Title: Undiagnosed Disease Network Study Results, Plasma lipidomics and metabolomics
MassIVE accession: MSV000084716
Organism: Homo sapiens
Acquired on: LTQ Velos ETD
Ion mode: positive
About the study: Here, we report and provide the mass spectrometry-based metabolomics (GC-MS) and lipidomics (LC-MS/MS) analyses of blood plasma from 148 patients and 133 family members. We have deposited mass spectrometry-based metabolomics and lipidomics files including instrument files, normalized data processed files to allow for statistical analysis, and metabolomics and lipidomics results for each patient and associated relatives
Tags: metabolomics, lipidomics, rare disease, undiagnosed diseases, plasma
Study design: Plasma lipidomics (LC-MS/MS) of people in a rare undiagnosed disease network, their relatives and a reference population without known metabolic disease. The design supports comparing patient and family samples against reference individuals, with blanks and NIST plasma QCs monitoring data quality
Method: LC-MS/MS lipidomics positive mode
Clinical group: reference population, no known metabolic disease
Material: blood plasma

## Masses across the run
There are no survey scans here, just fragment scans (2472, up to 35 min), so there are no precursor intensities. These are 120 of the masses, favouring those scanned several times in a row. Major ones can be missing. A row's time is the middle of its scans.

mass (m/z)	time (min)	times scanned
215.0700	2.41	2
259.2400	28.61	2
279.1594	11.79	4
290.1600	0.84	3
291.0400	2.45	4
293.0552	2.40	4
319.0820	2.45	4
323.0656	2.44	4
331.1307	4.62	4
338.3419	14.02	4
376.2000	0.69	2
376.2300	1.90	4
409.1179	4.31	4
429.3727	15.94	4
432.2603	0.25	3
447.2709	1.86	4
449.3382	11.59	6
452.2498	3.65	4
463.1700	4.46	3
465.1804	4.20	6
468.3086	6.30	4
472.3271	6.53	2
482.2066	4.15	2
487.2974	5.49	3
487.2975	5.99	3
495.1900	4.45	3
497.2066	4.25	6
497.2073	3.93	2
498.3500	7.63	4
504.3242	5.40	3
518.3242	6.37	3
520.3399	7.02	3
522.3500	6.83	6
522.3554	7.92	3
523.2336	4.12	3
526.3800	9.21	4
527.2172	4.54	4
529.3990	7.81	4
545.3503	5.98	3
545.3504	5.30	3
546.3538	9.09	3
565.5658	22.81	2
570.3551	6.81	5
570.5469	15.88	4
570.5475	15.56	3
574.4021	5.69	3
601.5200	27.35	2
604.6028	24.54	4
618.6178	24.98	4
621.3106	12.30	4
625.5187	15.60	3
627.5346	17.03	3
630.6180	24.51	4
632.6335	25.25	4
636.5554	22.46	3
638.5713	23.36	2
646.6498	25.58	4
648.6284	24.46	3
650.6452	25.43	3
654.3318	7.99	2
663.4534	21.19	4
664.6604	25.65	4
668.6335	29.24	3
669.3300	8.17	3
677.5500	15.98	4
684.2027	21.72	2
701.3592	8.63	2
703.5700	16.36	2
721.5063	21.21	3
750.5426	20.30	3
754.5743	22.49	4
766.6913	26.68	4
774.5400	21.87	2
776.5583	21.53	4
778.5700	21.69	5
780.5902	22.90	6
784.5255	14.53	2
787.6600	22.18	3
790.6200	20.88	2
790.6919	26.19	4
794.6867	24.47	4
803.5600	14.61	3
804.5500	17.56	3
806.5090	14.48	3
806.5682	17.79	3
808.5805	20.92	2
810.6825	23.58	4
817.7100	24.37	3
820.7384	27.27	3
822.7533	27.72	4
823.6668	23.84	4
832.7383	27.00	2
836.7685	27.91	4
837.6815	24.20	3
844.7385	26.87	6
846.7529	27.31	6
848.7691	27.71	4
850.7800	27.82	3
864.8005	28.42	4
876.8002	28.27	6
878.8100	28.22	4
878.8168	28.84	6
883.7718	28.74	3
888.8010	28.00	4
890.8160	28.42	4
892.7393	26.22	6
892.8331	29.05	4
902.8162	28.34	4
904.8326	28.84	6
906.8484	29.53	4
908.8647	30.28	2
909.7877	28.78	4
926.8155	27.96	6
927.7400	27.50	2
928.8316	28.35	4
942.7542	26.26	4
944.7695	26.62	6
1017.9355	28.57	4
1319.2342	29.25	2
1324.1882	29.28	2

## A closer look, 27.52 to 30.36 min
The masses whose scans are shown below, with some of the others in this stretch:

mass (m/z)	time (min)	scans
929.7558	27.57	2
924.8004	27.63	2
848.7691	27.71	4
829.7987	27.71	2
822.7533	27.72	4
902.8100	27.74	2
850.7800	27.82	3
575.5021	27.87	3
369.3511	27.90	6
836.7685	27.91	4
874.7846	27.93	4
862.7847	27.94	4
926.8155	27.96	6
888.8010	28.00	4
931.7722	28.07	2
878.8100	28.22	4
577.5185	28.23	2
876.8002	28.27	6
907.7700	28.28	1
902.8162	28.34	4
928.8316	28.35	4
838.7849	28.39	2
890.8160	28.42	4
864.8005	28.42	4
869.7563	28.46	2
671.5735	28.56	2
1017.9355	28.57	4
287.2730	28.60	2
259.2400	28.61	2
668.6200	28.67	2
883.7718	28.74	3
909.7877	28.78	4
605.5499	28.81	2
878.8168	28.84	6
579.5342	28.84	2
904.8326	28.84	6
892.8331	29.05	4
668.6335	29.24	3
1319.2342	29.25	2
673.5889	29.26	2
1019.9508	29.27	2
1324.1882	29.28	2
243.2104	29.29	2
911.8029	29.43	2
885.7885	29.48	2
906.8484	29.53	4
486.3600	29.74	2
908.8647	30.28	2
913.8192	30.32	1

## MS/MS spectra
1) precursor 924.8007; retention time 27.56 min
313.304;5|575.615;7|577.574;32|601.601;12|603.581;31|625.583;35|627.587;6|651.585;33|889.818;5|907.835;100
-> Composition C59H106NO6+; not identified further. A better scan would help confirm this.

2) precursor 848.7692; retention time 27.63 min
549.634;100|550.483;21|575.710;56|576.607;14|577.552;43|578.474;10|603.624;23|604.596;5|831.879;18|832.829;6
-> Best ion formula, uncertain: C53H102NO6+.

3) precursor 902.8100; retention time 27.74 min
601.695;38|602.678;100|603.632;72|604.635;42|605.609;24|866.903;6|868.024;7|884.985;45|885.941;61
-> Best ion formula, uncertain: C57H106NO6+. The selected precursor is its M+2 isotope peak.

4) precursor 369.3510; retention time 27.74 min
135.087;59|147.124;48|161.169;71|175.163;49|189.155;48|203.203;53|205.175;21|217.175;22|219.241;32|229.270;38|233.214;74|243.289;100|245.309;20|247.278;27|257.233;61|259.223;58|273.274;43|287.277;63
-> Best ion formula, uncertain: C27H45+. A better scan would help confirm this. Much of the strong signal is not assigned to this ion.

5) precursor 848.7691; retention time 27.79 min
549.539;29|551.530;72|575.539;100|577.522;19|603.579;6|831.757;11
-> Best ion formula, uncertain: C53H102NO6+.
Peak formulas, by exact mass:
  577.522 = C37H69O4+
  575.539 = C38H71O3+

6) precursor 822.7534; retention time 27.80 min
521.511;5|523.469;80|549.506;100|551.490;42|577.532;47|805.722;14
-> Best ion formula, uncertain: C51H100NO6+.

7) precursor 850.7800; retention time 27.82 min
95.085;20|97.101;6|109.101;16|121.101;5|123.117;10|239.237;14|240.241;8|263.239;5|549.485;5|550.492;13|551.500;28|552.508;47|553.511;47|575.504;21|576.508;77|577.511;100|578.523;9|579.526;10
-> Composition C53H102NO6+; not identified further. The selected precursor is its M+2 isotope peak.

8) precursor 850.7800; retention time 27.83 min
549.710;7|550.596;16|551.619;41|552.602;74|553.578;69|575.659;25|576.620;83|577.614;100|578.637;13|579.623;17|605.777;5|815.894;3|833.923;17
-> Best ion formula, uncertain: C53H102NO6+. The selected precursor is its M+2 isotope peak.

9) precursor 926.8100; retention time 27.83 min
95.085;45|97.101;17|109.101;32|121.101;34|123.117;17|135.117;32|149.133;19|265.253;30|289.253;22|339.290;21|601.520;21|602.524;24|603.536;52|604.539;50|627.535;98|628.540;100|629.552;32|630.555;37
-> Composition C59H108NO6+; not identified further. Class: Glycerolipids.
Peak formulas, by exact mass:
  629.552 = C41H73O4+
  627.535 = C41H71O4+
  603.536 = C39H71O4+
  601.520 = C39H69O4+
  339.290 = C21H39O3+
  289.253 = C20H33O+
  265.253 = C18H33O+
  149.133 = C11H17+
  135.117 = C10H15+
  123.117 = C9H15+
  121.101 = C9H13+
  109.101 = C8H13+
  97.101 = C7H13+
  95.085 = C7H11+

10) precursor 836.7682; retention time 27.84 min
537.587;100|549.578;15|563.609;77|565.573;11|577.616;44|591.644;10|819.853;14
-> Composition C52H102NO6+; not identified further. Class: Glycerolipids. A better scan would help confirm this.
Peak formulas, by exact mass:
  591.644 = C41H83O+

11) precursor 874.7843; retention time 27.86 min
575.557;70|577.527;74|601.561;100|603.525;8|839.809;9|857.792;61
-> Best ion formula, uncertain: C55H104NO6+.

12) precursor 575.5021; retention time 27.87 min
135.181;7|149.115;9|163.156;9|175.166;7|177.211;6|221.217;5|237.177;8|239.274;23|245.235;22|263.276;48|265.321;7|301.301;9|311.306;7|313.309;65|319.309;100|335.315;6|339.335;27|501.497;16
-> Composition C37H67O4+; not identified further. A better scan would help confirm this.

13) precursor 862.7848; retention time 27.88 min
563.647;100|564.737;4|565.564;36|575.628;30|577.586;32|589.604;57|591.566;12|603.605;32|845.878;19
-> Best ion formula, uncertain: C54H104NO6+.

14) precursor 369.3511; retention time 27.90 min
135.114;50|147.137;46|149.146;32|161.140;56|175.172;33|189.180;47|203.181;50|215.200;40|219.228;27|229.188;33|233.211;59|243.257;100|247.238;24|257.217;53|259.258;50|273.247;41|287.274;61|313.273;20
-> Best ion formula, uncertain: C27H45+. A better scan would help confirm this. Much of the strong signal is not assigned to this ion.

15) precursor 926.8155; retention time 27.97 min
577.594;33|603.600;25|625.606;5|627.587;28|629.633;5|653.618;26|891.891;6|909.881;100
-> Best ion formula, uncertain: C59H108NO6+. A better scan would help confirm this.

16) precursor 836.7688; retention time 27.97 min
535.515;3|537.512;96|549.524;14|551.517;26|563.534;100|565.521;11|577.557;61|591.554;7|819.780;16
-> Composition C52H102NO6+; not identified further. Class: Glycerolipids. A better scan would help confirm this.
Peak formulas, by exact mass:
  577.557 = C38H73O3+
  565.521 = C36H69O4+
  549.524 = C36H69O3+

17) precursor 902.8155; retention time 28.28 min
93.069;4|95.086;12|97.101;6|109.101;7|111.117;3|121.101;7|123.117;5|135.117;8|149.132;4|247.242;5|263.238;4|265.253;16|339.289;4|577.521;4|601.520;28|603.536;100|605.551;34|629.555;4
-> Lipid: TG 54:3 (C57H104O6, [M+NH4]+). Only the total of carbons and double bonds is known.
Peak formulas, by exact mass:
  605.551 = C39H73O4+
  603.536 = C39H71O4+
  601.520 = C39H69O4+
  339.289 = C21H39O3+
  265.253 = C18H33O+
  263.238 = C18H31O+
  247.242 = C18H31+
  149.132 = C11H17+
  135.117 = C10H15+
  123.117 = C9H15+
  121.101 = C9H13+
  109.101 = C8H13+
  97.101 = C7H13+
  95.086 = C7H11+

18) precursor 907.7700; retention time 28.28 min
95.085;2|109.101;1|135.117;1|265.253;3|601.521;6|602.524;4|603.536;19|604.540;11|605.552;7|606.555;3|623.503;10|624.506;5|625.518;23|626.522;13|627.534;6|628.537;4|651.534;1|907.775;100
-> Appears at about the same time as scan 17, and together they fit one molecule, C57H104O6, as [M+NH4]+ there and [M+Na]+ here. So this ion is probably C57H104NaO6+.
Peak formulas, by exact mass:
  907.775 = precursor
  651.534 = C41H72NaO4+
  626.522 = C39H71NaO4+•
  624.506 = C39H69NaO4+•
  623.503 = C39H68NaO4+
  605.552 = C39H73O4+
  603.536 = C39H71O4+
  601.521 = C39H69O4+
  265.253 = C18H33O+
  135.117 = C10H15+
  109.101 = C8H13+
  95.085 = C7H11+

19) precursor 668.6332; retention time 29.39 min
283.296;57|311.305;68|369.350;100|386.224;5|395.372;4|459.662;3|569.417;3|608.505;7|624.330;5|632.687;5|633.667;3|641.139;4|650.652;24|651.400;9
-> CE 18:1, C45H78O2, [M+NH4]+; cholesteryl ester by its class-specific fragments. Double-bond position and branching are not determined.
Peak formulas, by exact mass:
  369.350 = C27H45+

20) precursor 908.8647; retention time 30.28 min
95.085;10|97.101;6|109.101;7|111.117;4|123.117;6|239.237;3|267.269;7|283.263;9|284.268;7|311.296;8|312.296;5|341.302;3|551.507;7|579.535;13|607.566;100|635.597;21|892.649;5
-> triacylglycerol; TG 54:0; C57H110O6; [M+NH4]+.
Peak formulas, by exact mass:
  635.597 = C41H79O4+
  607.566 = C39H75O4+
  579.535 = C37H71O4+
  311.296 = C20H39O2+
  283.263 = C18H35O2+
  267.269 = C18H35O+
  123.117 = C9H15+
  109.101 = C8H13+
  97.101 = C7H13+
  95.085 = C7H11+

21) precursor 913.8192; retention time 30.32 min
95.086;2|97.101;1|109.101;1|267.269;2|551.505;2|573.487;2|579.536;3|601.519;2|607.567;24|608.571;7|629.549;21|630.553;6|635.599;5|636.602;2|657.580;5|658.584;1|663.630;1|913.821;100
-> Appears at about the same time as scan 20, and together they fit one molecule, C57H110O6, as [M+NH4]+ there and [M+Na]+ here. So this ion is probably C57H110NaO6+.
Peak formulas, by exact mass:
  913.821 = precursor
  657.580 = C41H78NaO4+
  635.599 = C41H79O4+
  629.549 = C39H74NaO4+
  607.567 = C39H75O4+
  601.519 = C37H70NaO4+
  579.536 = C37H71O4+
  573.487 = C35H66NaO4+
  551.505 = C35H67O4+
  267.269 = C18H35O+
  109.101 = C8H13+
  95.086 = C7H11+

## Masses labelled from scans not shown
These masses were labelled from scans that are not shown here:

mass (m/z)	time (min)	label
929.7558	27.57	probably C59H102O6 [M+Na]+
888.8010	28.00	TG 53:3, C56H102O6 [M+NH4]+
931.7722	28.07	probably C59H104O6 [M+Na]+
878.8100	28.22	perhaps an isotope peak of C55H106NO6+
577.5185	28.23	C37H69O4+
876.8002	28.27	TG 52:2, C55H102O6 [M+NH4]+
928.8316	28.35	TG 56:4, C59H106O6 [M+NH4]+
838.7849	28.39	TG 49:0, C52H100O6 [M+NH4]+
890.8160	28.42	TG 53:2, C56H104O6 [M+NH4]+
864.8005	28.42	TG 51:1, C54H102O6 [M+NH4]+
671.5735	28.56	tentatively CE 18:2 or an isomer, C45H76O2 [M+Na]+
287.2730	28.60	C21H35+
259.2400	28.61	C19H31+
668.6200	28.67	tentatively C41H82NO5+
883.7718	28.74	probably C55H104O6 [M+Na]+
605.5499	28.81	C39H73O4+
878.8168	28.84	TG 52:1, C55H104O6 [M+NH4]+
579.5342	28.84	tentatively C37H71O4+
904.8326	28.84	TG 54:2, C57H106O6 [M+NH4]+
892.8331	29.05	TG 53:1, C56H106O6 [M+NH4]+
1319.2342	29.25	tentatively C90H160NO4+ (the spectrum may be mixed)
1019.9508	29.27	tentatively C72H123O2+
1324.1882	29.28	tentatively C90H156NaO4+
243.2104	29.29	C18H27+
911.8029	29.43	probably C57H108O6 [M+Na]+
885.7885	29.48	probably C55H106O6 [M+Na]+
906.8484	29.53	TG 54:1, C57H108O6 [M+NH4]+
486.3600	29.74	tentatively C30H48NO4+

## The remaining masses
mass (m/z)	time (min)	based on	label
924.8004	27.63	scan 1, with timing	probably [M+NH4]+ of the molecule that gives 929.7558 (C59H102O6)
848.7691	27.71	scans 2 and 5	tentatively C53H102NO6+
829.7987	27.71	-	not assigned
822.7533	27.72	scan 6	tentatively C51H100NO6+
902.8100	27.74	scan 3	perhaps an isotope peak of C57H106NO6+
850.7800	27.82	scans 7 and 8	perhaps an isotope peak of C53H102NO6+
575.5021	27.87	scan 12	probably C37H67O4+
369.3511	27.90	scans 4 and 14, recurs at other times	tentatively C27H45+ (the spectrum may be mixed) (perhaps background, or a peak's tail)
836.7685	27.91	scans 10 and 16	probably C52H102NO6+
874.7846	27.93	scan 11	tentatively C55H104NO6+
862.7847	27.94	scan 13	tentatively C54H104NO6+
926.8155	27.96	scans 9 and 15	C59H108NO6+
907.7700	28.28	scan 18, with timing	probably [M+Na]+ of the molecule that gives 902.8162 (TG 54:3)
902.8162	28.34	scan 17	TG 54:3, C57H104O6 [M+NH4]+
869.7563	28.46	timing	probably [M+Na]+ of the molecule that gives 864.8005 (TG 51:1)
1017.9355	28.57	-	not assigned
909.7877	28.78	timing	probably [M+Na]+ of the molecule that gives 904.8326 (TG 54:2)
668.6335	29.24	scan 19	CE 18:1, C45H78O2 [M+NH4]+
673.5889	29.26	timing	probably [M+Na]+ of the molecule that gives 668.6335 (CE 18:1)
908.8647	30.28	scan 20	TG 54:0, C57H110O6 [M+NH4]+
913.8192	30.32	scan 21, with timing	probably [M+Na]+ of the molecule that gives 908.8647 (TG 54:0)

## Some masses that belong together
- At 27.57 min, 2 masses probably come from one molecule, C59H102O6: 929.7558 [M+Na]+ and 924.8004 [M+NH4]+.
- At 28.34 min, 2 masses probably come from one molecule, TG 54:3 (C57H104O6): 902.8162 [M+NH4]+ and 907.7700 [M+Na]+.
- At 28.42 min, 2 masses probably come from one molecule, TG 51:1 (C54H102O6): 864.8005 [M+NH4]+ and 869.7563 [M+Na]+.
- At 28.84 min, 2 masses probably come from one molecule, TG 54:2 (C57H106O6): 904.8326 [M+NH4]+ and 909.7877 [M+Na]+.
- At 29.24 min, 2 masses probably come from one molecule, CE 18:1 (C45H78O2): 668.6335 [M+NH4]+ and 673.5889 [M+Na]+.
- At 30.28 min, 2 masses probably come from one molecule, TG 54:0 (C57H110O6): 908.8647 [M+NH4]+ and 913.8192 [M+Na]+.